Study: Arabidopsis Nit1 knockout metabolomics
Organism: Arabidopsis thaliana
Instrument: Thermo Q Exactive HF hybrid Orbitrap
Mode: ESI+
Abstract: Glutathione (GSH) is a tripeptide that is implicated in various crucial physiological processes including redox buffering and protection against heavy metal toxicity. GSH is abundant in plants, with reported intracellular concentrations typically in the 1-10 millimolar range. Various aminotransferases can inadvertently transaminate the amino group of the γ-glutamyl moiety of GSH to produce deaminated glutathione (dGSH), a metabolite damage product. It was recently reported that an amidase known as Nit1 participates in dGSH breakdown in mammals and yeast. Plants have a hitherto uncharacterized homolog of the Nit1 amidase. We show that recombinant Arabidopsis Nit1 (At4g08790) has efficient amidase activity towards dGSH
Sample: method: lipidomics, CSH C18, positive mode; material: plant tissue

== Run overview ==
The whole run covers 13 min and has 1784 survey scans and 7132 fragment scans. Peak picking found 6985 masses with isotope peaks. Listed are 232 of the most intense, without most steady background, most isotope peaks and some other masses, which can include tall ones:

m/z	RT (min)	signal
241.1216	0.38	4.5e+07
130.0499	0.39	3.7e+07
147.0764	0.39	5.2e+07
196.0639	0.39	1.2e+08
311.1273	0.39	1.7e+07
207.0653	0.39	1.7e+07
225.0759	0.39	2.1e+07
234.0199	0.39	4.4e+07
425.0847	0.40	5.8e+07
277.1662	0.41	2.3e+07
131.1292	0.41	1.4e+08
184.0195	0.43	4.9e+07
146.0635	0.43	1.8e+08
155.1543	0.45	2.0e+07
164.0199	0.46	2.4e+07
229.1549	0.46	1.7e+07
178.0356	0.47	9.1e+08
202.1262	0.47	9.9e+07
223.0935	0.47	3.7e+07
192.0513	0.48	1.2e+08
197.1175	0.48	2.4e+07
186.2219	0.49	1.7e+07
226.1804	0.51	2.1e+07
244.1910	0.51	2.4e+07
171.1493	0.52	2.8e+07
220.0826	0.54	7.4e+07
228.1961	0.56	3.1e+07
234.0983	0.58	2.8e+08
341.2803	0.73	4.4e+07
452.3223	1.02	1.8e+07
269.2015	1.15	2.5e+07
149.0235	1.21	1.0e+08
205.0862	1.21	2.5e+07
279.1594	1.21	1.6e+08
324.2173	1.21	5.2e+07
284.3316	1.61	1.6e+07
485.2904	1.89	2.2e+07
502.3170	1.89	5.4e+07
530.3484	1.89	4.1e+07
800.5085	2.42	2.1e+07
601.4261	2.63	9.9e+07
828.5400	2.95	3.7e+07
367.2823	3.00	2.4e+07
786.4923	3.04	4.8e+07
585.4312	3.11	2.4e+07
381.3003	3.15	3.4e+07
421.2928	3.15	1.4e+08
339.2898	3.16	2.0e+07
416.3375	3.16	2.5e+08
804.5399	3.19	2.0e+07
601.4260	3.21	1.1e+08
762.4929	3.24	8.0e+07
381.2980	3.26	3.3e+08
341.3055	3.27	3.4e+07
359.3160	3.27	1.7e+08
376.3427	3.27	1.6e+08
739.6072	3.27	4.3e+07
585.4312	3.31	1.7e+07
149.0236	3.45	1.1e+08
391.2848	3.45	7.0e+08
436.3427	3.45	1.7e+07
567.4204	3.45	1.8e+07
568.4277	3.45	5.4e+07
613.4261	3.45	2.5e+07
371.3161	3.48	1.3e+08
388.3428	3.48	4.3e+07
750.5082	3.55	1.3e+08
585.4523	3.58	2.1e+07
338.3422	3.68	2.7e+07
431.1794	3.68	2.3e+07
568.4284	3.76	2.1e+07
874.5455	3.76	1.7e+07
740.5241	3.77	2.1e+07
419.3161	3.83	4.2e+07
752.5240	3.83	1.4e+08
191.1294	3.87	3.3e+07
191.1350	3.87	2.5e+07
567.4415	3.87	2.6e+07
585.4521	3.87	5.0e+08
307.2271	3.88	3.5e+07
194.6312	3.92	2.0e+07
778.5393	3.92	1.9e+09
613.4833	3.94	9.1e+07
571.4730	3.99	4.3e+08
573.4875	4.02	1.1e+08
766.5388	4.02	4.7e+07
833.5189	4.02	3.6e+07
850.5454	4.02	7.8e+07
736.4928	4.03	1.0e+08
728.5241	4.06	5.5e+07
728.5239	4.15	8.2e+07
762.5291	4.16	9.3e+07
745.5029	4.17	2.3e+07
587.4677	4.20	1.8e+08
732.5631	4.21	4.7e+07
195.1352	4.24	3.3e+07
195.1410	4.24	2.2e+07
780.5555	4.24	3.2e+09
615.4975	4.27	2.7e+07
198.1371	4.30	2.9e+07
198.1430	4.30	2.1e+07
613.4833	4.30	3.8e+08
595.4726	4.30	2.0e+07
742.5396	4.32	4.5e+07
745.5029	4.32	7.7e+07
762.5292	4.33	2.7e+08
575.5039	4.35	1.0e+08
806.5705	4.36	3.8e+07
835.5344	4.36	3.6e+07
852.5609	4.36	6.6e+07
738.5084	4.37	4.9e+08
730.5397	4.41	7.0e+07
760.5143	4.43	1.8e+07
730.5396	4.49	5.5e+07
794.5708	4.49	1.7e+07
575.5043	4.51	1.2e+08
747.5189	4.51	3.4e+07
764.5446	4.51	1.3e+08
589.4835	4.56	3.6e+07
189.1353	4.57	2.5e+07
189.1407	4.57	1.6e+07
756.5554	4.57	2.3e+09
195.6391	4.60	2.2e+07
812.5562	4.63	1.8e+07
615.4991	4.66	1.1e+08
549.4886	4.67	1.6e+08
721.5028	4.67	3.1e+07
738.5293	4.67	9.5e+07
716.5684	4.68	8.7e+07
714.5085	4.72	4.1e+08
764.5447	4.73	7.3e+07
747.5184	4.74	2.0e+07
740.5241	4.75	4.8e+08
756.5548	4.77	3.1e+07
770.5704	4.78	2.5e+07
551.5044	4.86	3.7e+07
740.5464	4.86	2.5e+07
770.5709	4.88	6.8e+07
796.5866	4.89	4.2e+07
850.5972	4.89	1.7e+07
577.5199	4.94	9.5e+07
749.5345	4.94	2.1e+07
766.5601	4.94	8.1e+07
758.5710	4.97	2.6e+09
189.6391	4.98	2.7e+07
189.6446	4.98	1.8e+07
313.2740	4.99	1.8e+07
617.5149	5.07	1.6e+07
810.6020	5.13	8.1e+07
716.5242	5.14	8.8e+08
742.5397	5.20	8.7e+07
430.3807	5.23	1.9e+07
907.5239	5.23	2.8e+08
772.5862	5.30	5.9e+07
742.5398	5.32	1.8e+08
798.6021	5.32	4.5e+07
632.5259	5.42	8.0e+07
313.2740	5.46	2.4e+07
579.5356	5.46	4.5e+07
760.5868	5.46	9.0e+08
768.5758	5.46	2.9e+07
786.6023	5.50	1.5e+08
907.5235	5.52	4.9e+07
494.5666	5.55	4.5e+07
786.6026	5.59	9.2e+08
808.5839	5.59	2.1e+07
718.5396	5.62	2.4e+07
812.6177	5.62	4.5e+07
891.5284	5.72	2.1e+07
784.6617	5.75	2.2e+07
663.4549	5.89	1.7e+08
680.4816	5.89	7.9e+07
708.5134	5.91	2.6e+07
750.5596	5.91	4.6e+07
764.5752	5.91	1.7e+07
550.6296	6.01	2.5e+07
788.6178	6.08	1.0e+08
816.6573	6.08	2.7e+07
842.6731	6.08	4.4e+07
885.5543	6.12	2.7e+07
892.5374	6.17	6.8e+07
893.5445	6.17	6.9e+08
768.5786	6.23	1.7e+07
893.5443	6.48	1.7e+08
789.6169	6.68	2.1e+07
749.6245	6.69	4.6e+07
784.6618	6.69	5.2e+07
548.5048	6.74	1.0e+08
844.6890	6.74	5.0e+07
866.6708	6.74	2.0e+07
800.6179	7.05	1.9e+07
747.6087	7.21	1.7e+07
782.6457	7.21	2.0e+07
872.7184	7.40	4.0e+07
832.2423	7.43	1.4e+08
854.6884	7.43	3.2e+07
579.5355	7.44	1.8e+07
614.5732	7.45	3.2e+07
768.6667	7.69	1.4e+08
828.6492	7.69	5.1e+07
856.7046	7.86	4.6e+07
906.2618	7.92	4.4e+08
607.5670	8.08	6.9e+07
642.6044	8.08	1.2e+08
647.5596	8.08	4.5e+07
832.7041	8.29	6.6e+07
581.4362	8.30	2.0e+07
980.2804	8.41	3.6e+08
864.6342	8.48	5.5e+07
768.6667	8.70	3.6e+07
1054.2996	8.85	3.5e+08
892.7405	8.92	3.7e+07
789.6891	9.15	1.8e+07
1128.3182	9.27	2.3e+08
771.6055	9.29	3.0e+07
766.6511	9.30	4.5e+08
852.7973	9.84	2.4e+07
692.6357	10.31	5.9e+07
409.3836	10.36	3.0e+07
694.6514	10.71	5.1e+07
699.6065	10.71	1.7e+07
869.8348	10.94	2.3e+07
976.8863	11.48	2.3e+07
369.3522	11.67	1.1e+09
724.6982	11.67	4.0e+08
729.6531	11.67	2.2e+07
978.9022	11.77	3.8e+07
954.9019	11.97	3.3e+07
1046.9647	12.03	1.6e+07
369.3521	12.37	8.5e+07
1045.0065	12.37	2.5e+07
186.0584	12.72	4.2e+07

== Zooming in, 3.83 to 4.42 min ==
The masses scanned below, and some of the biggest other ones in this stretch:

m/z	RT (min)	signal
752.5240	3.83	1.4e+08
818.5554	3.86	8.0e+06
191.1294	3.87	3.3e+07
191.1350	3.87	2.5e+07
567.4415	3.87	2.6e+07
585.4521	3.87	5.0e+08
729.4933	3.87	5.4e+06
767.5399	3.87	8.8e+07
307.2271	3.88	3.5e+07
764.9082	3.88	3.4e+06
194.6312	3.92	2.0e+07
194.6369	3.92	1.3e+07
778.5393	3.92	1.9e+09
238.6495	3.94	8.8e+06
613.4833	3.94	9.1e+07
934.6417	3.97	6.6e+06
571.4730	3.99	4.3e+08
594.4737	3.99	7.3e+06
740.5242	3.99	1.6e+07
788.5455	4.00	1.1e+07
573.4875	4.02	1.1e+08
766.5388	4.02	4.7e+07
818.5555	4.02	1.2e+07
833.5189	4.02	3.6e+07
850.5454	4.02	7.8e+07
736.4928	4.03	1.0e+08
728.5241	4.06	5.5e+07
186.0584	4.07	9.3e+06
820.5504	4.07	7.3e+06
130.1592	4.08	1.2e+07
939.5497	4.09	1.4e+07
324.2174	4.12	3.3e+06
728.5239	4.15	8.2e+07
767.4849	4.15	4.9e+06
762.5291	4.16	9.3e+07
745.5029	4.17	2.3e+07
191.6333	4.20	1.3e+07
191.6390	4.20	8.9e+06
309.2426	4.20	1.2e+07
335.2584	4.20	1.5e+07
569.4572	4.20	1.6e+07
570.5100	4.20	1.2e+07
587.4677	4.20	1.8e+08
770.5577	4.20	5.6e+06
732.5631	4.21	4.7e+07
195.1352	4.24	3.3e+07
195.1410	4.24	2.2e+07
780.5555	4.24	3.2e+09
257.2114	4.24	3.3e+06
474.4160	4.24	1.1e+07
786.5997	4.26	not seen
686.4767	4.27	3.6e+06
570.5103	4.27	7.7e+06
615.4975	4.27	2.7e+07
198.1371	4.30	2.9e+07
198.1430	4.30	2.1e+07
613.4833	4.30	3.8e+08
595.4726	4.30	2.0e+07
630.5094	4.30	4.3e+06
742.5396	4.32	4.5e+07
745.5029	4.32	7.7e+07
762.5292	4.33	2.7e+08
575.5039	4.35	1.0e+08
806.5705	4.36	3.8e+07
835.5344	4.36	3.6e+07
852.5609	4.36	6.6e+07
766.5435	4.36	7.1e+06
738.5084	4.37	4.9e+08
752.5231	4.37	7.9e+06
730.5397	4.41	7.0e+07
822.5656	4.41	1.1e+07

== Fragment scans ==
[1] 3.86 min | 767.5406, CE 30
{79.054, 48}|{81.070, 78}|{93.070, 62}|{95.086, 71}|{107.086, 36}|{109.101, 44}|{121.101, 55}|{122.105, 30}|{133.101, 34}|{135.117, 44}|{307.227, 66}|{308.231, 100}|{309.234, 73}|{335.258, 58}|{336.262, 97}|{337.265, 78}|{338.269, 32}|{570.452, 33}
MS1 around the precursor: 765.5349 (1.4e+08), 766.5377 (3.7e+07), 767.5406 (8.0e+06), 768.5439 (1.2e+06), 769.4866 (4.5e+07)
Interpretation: Fragments with one fitting formula: 135.117 C10H15+, 133.101 C10H13+, 121.101 C9H13+, 109.101 C8H13+, 107.086 C8H11+, 95.086 C7H11+, 93.070 C7H9+, 81.070 C6H9+, 79.054 C6H7+.

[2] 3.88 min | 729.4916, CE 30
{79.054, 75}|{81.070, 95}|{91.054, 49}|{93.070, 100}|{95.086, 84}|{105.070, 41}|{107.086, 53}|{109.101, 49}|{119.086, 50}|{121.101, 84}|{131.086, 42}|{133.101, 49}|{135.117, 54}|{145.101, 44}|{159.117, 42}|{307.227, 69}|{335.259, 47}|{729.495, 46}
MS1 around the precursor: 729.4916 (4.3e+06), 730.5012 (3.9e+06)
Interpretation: Fragments with one fitting formula: 159.117 C12H15+, 145.101 C11H13+, 135.117 C10H15+, 133.101 C10H13+, 131.086 C10H11+, 121.101 C9H13+, 119.086 C9H11+, 109.101 C8H13+, 107.086 C8H11+, 105.070 C8H9+, 95.086 C7H11+, 93.070 C7H9+, 91.054 C7H7+, 81.070 C6H9+, 79.054 C6H7+. Candidate ion formulas, none certain: C41H70NaO9+, score 0.09.

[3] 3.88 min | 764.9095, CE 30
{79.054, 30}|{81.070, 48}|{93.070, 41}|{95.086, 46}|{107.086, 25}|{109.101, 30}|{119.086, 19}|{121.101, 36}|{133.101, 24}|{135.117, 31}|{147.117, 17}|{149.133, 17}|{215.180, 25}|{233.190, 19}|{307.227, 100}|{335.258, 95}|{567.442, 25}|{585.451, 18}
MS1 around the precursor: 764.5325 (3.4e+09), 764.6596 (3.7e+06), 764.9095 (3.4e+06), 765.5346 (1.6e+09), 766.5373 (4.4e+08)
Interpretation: Fragments with one fitting formula: 149.133 C11H17+, 147.117 C11H15+, 135.117 C10H15+, 133.101 C10H13+, 121.101 C9H13+, 119.086 C9H11+, 109.101 C8H13+, 107.086 C8H11+, 95.086 C7H11+, 93.070 C7H9+, 81.070 C6H9+, 79.054 C6H7+. The spectrum may be mixed.

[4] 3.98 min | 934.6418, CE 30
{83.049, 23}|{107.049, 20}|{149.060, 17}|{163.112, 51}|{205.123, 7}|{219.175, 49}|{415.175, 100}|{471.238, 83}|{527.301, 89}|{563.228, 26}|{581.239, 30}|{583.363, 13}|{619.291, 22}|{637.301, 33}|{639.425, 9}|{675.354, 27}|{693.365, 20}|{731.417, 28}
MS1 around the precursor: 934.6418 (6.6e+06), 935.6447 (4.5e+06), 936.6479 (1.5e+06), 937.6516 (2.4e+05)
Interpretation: [M+NH4]+ of C56H84O10, probably CC(C)(C)c1cc(CCC(=O)OCC(CO)(COC(=O)CCc2cc(C(C)(C)C)c(O)c(C(C)(C)C)c2)COC(=O)CCc2cc(C(C)(C)C)c(O)c(C(C)(C)C)c2)cc(C(C)(C)C)c1O.
Peak assignments:
  693.365 C40H53O10+
  639.425 C39H59O7+
  637.301 C36H45O10+
  583.363 C35H51O7+
  581.239 C32H37O10+
  527.301 C31H43O7+
  471.238 C27H35O7+
  415.175 C23H27O7+
  219.175 C15H23O+ (*Cc1cc(C(C)(C)C)c(O)c(C(C)(C)C)c1)
  205.123 C13H17O2+
  163.112 C11H15O+
  149.060 C9H9O2+
  107.049 C7H7O+ hydroxybenzyl
  83.049 C5H7O+
Structure candidates for C56H84O10 [M+NH4]+, most likely first:
  CC(C)(C)c1cc(CCC(=O)OCC(CO)(COC(=O)CCc2cc(C(C)(C)C)c(O)c(C(C)(C)C)c2)COC(=O)CCc2cc(C(C)(C)C)c(O)c(C(C)(C)C)c2)cc(C(C)(C)C)c1O 75%
  something else 25%

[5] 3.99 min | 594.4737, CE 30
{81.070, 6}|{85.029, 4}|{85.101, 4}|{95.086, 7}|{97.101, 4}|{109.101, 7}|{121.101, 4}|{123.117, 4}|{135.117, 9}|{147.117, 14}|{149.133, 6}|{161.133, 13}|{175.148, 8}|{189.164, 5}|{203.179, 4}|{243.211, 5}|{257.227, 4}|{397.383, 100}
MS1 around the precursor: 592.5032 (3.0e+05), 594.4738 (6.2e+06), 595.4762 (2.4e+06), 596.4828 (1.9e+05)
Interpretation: Likely Daucosterol, CCC(CCC(C)C1CCC2C3CC=C4CC(OC5OC(CO)C(O)C(O)C5O)CCC4(C)C3CCC12C)C(C)C or a close isomer (C35H60O6, [M+NH4]+). Class: Steroids and steroid derivatives.
Peak assignments:
  397.383 C29H49+
  257.227 C19H29+
  243.211 C18H27+
  203.179 C15H23+
  189.164 C14H21+
  175.148 C13H19+
  161.133 C12H17+
  149.133 C11H17+
  147.117 C11H15+
  135.117 C10H15+
  123.117 C9H15+
  109.101 C8H13+
  95.086 C7H11+
  85.101 C6H13+
  85.029 C4H5O2+
  81.070 C6H9+
Structure candidates for C35H60O6 [M+NH4]+, most likely first:
  Daucosterol, CCC(CCC(C)C1CCC2C3CC=C4CC(OC5OC(CO)C(O)C(O)C5O)CCC4(C)C3CCC12C)C(C)C 45%
  CCC(CCC(C)C1CCC2C3CC=C4CC(OC5C(O)C(O)OC(CO)C5O)CCC4(C)C3CCC12C)C(C)C 5%
  CCC(CCC(C)C1CCC2(C)C3CC=C4CC(OC5OC(CO)C(O)C(O)C5O)CCC4C3CCC12C)C(C)C 4%
  something else 46%

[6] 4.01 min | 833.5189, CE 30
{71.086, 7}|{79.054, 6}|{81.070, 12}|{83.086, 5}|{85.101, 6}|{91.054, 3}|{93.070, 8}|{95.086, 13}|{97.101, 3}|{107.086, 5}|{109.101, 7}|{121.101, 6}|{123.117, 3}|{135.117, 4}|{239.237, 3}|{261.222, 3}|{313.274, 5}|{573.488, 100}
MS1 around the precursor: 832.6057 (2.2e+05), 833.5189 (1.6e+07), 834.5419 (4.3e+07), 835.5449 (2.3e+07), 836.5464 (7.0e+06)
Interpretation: Tentatively the lipid PI 34:3 (C43H77O13P, [M+H]+).
Peak assignments:
  573.488 C37H65O4+
  313.274 C19H37O3+
  135.117 C10H15+
  121.101 C9H13+
  109.101 C8H13+
  107.086 C8H11+
  95.086 C7H11+
  93.070 C7H9+
  85.101 C6H13+
  83.086 C6H11+
  81.070 C6H9+
  79.054 C6H7+
  71.086 C5H11+

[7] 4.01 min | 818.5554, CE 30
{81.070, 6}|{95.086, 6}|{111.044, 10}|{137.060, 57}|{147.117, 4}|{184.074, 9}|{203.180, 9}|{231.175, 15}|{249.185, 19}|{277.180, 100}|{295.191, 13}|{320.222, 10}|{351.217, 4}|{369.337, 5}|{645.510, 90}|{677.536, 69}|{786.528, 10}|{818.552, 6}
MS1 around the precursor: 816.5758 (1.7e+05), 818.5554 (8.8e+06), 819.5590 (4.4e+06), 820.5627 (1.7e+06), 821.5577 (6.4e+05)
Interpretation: Mass differences fit C2H8NO4P to 677.536. Fragments with one fitting formula: 137.060 C8H9O2+, 111.044 C6H7O2+, 95.086 C7H11+, 81.070 C6H9+.

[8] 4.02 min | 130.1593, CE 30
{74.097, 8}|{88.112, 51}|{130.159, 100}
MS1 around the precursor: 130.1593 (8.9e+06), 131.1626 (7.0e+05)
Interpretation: The ion is C8H20N+. Class: Organonitrogen compounds.
Peak assignments:
  130.159 C8H20N+ precursor
  88.112 C5H14N+ (C3H6 lost)
  74.097 C4H12N+ (C4H8 lost)

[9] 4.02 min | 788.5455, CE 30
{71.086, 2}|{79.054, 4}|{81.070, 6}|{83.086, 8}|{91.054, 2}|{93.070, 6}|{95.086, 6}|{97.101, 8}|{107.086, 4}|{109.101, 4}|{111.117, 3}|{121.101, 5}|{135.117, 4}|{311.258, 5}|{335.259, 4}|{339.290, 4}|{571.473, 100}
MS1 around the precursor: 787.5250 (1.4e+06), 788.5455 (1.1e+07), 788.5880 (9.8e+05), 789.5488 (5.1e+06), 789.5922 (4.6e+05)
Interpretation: Ion formula probably C42H79NO10P+.
Peak assignments:
  571.473 C37H63O4+
  339.290 C21H39O3+
  335.259 C21H35O3+
  311.258 C19H35O3+
  121.101 C9H13+
  97.101 C7H13+
  95.086 C7H11+
  93.070 C7H9+
  83.086 C6H11+
  81.070 C6H9+
  79.054 C6H7+

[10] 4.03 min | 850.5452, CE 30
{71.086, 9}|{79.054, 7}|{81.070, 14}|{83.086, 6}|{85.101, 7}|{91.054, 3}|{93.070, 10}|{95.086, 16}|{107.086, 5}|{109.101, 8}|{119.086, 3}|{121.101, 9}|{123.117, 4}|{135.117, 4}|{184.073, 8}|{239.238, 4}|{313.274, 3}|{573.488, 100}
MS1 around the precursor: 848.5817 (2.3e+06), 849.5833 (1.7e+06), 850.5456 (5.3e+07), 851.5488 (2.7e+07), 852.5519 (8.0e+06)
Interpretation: Comes out with scan 6, and the two masses fit one molecule, C43H77O13P, as [M+H]+ there and [M+NH4]+ here. PI 34:3, C43H77O13P, [M+NH4]+; phosphatidylinositol by its class-specific fragments.
Peak assignments:
  573.488 C37H65O4+
  239.238 C16H31O+
  135.117 C10H15+
  121.101 C9H13+
  109.101 C8H13+
  107.086 C8H11+
  95.086 C7H11+
  93.070 C7H9+
  85.101 C6H13+
  83.086 C6H11+
  81.070 C6H9+
  79.054 C6H7+
  71.086 C5H11+

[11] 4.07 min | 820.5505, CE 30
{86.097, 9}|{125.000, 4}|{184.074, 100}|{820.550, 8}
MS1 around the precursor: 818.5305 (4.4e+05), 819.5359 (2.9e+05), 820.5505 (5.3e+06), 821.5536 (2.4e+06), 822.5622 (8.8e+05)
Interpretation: Likely the lipid PC 38:7;O (C46H78NO9P, [M+H]+).
Peak assignments:
  820.550 C46H79NO9P+ precursor
  184.074 C5H15NO4P+
  125.000 C2H6O4P+
  86.097 C5H12N+

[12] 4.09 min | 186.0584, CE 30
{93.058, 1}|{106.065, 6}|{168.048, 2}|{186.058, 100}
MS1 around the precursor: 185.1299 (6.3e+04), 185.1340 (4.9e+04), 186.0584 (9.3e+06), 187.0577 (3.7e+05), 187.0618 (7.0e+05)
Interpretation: Ion formula probably C8H12NO2S+. This spectrum alone may not be enough to confirm it.
Peak assignments:
  186.058 C8H12NO2S+ precursor
  168.048 C8H10NOS+ (H2O lost)
  106.065 C7H8N+ (CH4O2S lost)
  93.058 C6H7N+•

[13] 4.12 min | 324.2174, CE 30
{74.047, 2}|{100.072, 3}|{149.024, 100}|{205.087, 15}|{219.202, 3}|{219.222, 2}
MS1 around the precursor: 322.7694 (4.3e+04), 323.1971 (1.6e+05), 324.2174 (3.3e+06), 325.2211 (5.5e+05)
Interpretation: Tentatively Dipentyl phthalate, CCCCCOC(=O)c1ccccc1C(=O)OCCCCC or a related isomer (C18H26O4, [M+NH4]+). Class: Benzene and substituted derivatives.
Peak assignments:
  149.024 C8H5O3+

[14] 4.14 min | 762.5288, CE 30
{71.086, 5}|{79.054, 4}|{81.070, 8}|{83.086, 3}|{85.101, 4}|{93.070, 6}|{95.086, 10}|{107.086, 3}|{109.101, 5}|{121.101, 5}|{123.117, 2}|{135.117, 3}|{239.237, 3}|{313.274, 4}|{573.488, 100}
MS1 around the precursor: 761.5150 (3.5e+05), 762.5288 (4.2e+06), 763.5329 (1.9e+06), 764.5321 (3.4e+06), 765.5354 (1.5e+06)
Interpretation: PG 34:3, C40H73O10P, [M+NH4]+; phosphatidylglycerol (or its isomer BMP) by its class-specific fragments.
Peak assignments:
  573.488 C37H65O4+
  313.274 C19H37O3+
  121.101 C9H13+
  109.101 C8H13+
  95.086 C7H11+
  93.070 C7H9+
  81.070 C6H9+
  79.054 C6H7+
  71.086 C5H11+

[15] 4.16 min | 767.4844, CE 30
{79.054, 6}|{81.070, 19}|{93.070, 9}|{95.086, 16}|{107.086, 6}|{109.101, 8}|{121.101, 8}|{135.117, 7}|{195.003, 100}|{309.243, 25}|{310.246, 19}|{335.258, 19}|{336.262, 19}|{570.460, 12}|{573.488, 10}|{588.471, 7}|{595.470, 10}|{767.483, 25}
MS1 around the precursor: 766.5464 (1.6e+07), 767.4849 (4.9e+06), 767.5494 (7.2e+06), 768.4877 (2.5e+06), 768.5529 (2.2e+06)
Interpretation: Elutes with scan 14, and together they fit one molecule, C40H73O10P, as [M+NH4]+ there and [M+Na]+ here. So this ion is probably C40H73NaO10P+.
Peak assignments:
  767.483 C40H73NaO10P+ precursor
  573.488 C37H65O4+
  335.258 C21H35O3+
  309.243 C19H33O3+
  195.003 C3H9NaO6P+
  135.117 C10H15+
  121.101 C9H13+
  109.101 C8H13+
  107.086 C8H11+
  95.086 C7H11+
  93.070 C7H9+
  81.070 C6H9+
  79.054 C6H7+

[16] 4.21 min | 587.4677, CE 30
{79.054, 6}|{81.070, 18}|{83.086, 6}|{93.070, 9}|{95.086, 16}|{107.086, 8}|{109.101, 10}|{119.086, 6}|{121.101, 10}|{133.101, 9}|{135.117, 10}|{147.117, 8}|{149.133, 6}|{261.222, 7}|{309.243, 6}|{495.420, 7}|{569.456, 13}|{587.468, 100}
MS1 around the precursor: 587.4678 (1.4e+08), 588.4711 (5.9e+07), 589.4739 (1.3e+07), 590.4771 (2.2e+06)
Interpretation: Ion formula probably C37H63O5+. Class: Glycerolipids.
Peak assignments:
  587.468 C37H63O5+ precursor
  569.456 C37H61O4+ (H2O lost)
  495.420 C34H55O2+ (C3H8O3 lost)
  309.243 C19H33O3+
  261.222 C18H29O+
  149.133 C11H17+
  147.117 C11H15+
  135.117 C10H15+
  133.101 C10H13+
  121.101 C9H13+
  119.086 C9H11+
  109.101 C8H13+
  107.086 C8H11+
  95.086 C7H11+
  93.070 C7H9+
  83.086 C6H11+
  81.070 C6H9+
  79.054 C6H7+

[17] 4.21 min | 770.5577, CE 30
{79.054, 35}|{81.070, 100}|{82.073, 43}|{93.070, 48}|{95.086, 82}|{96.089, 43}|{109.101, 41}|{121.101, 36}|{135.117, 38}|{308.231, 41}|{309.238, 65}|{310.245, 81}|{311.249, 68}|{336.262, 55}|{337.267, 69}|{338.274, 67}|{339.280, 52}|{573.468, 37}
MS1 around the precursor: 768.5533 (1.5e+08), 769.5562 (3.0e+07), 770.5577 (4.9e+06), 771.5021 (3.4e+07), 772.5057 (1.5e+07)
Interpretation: Fragments with one fitting formula: 135.117 C10H15+, 121.101 C9H13+, 109.101 C8H13+, 95.086 C7H11+, 93.070 C7H9+, 81.070 C6H9+, 79.054 C6H7+.

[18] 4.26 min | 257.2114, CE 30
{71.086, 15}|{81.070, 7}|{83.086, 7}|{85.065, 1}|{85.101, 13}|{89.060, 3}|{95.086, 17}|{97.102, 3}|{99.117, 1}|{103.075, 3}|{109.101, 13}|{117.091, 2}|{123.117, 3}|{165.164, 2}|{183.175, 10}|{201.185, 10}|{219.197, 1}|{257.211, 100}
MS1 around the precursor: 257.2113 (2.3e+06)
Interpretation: The ion is C15H29O3+. Class: Glycerolipids.
Peak assignments:
  257.211 C15H29O3+ precursor
  201.185 C12H25O2+ (C3H4O lost)
  183.175 C12H23O+ (C3H6O2 lost)
  165.164 C12H21+ (C3H8O3 lost)
  123.117 C9H15+
  117.091 C6H13O2+
  109.101 C8H13+
  103.075 C5H11O2+
  97.102 C7H13+
  95.086 C7H11+
  85.101 C6H13+
  83.086 C6H11+
  81.070 C6H9+
  71.086 C5H11+

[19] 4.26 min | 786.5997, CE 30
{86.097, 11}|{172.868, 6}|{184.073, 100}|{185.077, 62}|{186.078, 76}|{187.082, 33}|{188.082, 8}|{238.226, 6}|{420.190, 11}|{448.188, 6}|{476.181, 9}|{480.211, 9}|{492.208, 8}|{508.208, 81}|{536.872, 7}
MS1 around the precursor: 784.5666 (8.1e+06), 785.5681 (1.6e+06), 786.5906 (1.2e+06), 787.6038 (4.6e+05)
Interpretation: Level 3: PC 36:2 | C44H84NO8P | [M+H]+.
Peak assignments:
  184.073 C5H15NO4P+
  86.097 C5H12N+

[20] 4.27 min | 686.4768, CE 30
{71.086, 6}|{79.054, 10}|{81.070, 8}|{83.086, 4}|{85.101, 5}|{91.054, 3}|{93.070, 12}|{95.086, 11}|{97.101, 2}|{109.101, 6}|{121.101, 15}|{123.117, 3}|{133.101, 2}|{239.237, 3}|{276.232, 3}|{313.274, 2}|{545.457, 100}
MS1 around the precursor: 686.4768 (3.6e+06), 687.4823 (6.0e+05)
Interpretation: PE 32:3, C37H68NO8P, [M+H]+; phosphatidylethanolamine by its class-specific fragments.
Peak assignments:
  545.457 C35H61O4+
  121.101 C9H13+
  109.101 C8H13+
  95.086 C7H11+
  93.070 C7H9+
  85.101 C6H13+
  83.086 C6H11+
  81.070 C6H9+
  79.054 C6H7+
  71.086 C5H11+

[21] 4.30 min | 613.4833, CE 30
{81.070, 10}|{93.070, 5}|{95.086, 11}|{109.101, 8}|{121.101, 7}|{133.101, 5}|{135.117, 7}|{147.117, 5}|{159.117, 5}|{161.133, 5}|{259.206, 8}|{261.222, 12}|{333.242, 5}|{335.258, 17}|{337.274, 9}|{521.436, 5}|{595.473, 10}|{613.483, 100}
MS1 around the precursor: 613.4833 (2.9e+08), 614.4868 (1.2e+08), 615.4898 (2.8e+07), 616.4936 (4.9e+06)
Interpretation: The ion is C39H65O5+. Class: Glycerolipids.
Peak assignments:
  613.483 C39H65O5+ precursor
  595.473 C39H63O4+ (H2O lost)
  521.436 C36H57O2+ (C3H8O3 lost)
  337.274 C21H37O3+
  335.258 C21H35O3+
  333.242 C21H33O3+
  261.222 C18H29O+
  259.206 C18H27O+
  161.133 C12H17+
  159.117 C12H15+
  147.117 C11H15+
  135.117 C10H15+
  133.101 C10H13+
  121.101 C9H13+
  109.101 C8H13+
  95.086 C7H11+
  93.070 C7H9+
  81.070 C6H9+

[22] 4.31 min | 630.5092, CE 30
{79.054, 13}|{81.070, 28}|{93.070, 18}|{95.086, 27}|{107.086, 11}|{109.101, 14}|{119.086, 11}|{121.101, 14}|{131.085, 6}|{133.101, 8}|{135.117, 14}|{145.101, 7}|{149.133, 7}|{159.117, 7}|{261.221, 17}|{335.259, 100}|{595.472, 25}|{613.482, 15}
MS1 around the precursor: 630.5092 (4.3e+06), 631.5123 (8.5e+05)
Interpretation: Comes out with scan 21, and together they fit one molecule, C39H64O5, as [M+H]+ there and [M+NH4]+ here. Level 3: DG 18:3_18:3 | C39H64O5 | [M+NH4]+.
Peak assignments:
  613.482 C39H65O5+ (NH3 lost)
  595.472 C39H63O4+ (H2O + NH3 lost)
  335.259 C21H35O3+
  261.221 C18H29O+
  159.117 C12H15+
  149.133 C11H17+
  145.101 C11H13+
  135.117 C10H15+
  133.101 C10H13+
  131.085 C10H11+
  121.101 C9H13+
  119.086 C9H11+
  109.101 C8H13+
  107.086 C8H11+
  95.086 C7H11+
  93.070 C7H9+
  81.070 C6H9+
  79.054 C6H7+

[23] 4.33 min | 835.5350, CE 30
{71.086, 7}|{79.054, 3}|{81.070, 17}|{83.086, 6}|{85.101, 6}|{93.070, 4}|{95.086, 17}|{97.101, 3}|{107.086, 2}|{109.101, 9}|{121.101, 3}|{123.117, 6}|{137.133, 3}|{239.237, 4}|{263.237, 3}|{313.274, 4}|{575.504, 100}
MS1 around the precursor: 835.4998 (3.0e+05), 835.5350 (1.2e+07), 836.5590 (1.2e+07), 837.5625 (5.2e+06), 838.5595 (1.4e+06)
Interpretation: Likely formula C43H79O13P ([M+H]+, ion C43H80O13P+). Class: Glycerophospholipids.
Peak assignments:
  575.504 C37H67O4+
  313.274 C19H37O3+
  123.117 C9H15+
  109.101 C8H13+
  95.086 C7H11+
  85.101 C6H13+
  83.086 C6H11+
  81.070 C6H9+
  71.086 C5H11+

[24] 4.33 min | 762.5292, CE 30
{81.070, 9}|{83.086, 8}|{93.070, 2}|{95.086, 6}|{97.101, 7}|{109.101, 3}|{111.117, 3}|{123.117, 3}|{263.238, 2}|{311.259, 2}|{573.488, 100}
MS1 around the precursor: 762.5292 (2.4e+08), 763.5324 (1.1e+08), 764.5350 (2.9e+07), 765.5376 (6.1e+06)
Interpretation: Lipid: PG 34:3 (C40H73O10P, [M+NH4]+).
Peak assignments:
  573.488 C37H65O4+
  97.101 C7H13+
  95.086 C7H11+
  83.086 C6H11+
  81.070 C6H9+

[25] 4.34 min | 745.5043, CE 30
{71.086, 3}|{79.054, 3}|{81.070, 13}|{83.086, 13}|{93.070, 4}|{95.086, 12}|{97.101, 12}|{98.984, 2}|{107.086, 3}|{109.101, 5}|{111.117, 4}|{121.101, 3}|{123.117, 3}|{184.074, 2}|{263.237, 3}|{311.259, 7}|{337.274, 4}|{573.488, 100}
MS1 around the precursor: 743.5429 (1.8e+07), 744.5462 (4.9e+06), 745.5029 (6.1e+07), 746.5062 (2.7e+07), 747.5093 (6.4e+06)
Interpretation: Comes out with scan 24, and together they fit one molecule, C40H73O10P, as [M+NH4]+ there and [M+H]+ here. So this ion is probably C40H74O10P+.
Peak assignments:
  573.488 C37H65O4+
  337.274 C21H37O3+
  311.259 C19H35O3+
  111.117 C8H15+
  109.101 C8H13+
  97.101 C7H13+
  95.086 C7H11+
  83.086 C6H11+
  81.070 C6H9+

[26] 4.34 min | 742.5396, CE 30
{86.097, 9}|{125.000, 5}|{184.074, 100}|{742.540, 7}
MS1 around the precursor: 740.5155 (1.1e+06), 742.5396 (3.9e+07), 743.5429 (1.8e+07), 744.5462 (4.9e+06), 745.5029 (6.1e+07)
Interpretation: Likely formula C41H76NO8P ([M+H]+, ion C41H77NO8P+). Class: Glycerophospholipids.
Peak assignments:
  742.540 C41H77NO8P+ precursor
  184.074 C5H15NO4P+
  125.000 C2H6O4P+
  86.097 C5H12N+

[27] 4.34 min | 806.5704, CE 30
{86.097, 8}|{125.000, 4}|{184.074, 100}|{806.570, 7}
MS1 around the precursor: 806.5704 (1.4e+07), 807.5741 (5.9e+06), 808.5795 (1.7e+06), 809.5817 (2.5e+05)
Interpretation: [M+H]+ of PC 38:6, C46H80NO8P.
Peak assignments:
  806.570 C46H81NO8P+ precursor
  184.074 C5H15NO4P+
  125.000 C2H6O4P+
  86.097 C5H12N+

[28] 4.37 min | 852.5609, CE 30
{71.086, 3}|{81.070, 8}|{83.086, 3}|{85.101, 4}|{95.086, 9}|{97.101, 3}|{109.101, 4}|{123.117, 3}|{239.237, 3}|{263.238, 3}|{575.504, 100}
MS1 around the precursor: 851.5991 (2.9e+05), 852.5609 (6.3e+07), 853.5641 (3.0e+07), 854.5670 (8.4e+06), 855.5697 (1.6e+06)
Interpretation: Comes out with scan 23, and together they fit one molecule, C43H79O13P, as [M+H]+ there and [M+NH4]+ here. Lipid: PI 34:2 (C43H79O13P, [M+NH4]+).
Peak assignments:
  575.504 C37H67O4+
  109.101 C8H13+
  95.086 C7H11+
  81.070 C6H9+

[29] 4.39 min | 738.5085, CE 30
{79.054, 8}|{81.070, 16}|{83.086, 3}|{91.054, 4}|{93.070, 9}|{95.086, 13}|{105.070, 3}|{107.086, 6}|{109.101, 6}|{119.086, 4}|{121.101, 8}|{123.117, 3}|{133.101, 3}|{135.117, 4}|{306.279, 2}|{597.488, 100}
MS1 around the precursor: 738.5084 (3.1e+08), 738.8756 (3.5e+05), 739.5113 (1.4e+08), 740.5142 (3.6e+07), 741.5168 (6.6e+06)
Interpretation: phosphatidylethanolamine; PE 36:5; C41H72NO8P; [M+H]+. Sum composition; the individual chains are not resolved.
Peak assignments:
  597.488 C39H65O4+
  135.117 C10H15+
  121.101 C9H13+
  109.101 C8H13+
  107.086 C8H11+
  95.086 C7H11+
  93.070 C7H9+
  81.070 C6H9+
  79.054 C6H7+

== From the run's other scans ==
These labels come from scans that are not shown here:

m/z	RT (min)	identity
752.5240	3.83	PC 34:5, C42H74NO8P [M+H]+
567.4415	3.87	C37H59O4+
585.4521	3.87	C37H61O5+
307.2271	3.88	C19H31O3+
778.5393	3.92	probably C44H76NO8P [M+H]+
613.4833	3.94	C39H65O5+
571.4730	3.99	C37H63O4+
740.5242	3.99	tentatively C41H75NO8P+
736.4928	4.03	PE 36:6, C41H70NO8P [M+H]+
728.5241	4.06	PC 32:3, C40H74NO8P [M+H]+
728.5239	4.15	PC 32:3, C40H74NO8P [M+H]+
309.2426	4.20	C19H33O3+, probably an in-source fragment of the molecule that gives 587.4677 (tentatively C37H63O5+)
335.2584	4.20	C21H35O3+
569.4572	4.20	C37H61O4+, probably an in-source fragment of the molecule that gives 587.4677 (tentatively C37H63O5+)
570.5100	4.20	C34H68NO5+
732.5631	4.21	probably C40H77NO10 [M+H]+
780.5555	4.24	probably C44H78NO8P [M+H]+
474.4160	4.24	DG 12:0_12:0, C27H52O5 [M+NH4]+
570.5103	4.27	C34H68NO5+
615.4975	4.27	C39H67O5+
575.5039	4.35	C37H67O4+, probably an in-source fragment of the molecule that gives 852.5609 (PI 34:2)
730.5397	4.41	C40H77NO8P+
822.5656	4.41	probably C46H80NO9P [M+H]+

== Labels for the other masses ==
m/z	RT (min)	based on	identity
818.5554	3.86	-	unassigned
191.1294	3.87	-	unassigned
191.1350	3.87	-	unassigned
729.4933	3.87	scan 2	unassigned
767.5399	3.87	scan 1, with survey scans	probably an isotope peak of 764.5325
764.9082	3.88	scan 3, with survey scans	probably an isotope peak of 764.4037
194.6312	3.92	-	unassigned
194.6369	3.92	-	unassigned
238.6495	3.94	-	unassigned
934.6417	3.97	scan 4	likely CC(C)(C)c1cc(CCC(=O)OCC(CO)(COC(=O)CCc2cc(C(C)(C)C)c(O)c(C(C)(C)C)c2)COC(=O)CCc2cc(C(C)(C)C)c(O)c(C(C)(C)C)c2)cc(C(C)(C)C)c1O, C56H84O10 [M+NH4]+, usually a lab contaminant
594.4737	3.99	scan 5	likely Daucosterol or an isomer, C35H60O6 [M+NH4]+
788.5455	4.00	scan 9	tentatively C42H79NO10P+
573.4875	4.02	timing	probably an in-source fragment of the molecule that gives 850.5454 (PI 34:3)
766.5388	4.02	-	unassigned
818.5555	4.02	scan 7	unassigned
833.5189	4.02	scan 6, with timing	probably [M+H]+ of the molecule that gives 850.5454 (PI 34:3)
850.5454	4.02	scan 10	PI 34:3, C43H77O13P [M+NH4]+
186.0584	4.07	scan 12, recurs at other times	tentatively C8H12NO2S+ (perhaps background, or a peak's tail)
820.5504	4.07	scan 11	likely PC 38:7;O, C46H78NO9P [M+H]+
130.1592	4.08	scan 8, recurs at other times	C8H20N+ (perhaps background, or a peak's tail)
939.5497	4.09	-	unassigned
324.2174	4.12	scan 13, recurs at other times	tentatively Dipentyl phthalate or an isomer, C18H26O4 [M+NH4]+, usually a lab contaminant (perhaps background, or a peak's tail)
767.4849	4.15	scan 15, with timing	probably [M+Na]+ of the molecule that gives 762.5291 (PG 34:3 or its isomer BMP)
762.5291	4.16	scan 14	PG 34:3 or its isomer BMP, C40H73O10P [M+NH4]+
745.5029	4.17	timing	probably [M+H]+ of the molecule that gives 762.5291 (PG 34:3 or its isomer BMP)
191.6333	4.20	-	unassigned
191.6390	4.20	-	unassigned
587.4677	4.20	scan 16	tentatively C37H63O5+
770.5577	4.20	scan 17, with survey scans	probably an isotope peak of 766.5479
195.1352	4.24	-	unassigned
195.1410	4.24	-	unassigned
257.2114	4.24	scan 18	C15H29O3+
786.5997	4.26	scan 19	PC 36:2, C44H84NO8P [M+H]+ (not in the survey scan, so doubtful)
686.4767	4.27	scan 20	PE 32:3, C37H68NO8P [M+H]+
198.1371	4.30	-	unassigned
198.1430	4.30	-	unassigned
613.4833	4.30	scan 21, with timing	probably [M+H]+ of the molecule that gives 630.5094 (DG 18:3_18:3)
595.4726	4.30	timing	probably [M+H-H2O]+ of the molecule that gives 630.5094 (DG 18:3_18:3)
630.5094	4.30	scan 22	DG 18:3_18:3, C39H64O5 [M+NH4]+
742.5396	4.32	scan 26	probably C41H76NO8P [M+H]+
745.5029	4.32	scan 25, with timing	probably [M+H]+ of the molecule that gives 762.5292 (PG 34:3 or its isomer BMP)
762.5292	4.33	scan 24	PG 34:3 or its isomer BMP, C40H73O10P [M+NH4]+
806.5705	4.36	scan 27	PC 38:6, C46H80NO8P [M+H]+
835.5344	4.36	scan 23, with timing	probably [M+H]+ of the molecule that gives 852.5609 (PI 34:2)
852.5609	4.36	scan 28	PI 34:2, C43H79O13P [M+NH4]+
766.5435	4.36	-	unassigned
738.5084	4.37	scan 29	PE 36:5, C41H72NO8P [M+H]+
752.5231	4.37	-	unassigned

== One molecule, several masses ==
- At 4.02 min, 3 masses probably come from one molecule, PI 34:3 (C43H77O13P): 850.5454 [M+NH4]+, 833.5189 [M+H]+ and 573.4875 fragment.
- At 4.16 min, 3 masses probably come from one molecule, PG 34:3 or its isomer BMP (C40H73O10P): 762.5291 [M+NH4]+, 745.5029 [M+H]+ and 767.4849 [M+Na]+.
- At 4.30 min, 3 masses probably come from one molecule, DG 18:3_18:3 (C39H64O5): 630.5094 [M+NH4]+, 613.4833 [M+H]+ and 595.4726 [M+H-H2O]+.
- At 4.33 min, 2 masses probably come from one molecule, PG 34:3 or its isomer BMP (C40H73O10P): 762.5292 [M+NH4]+ and 745.5029 [M+H]+.
- At 4.36 min, 3 masses probably come from one molecule, PI 34:2 (C43H79O13P): 852.5609 [M+NH4]+, 835.5344 [M+H]+ and 575.5039 fragment.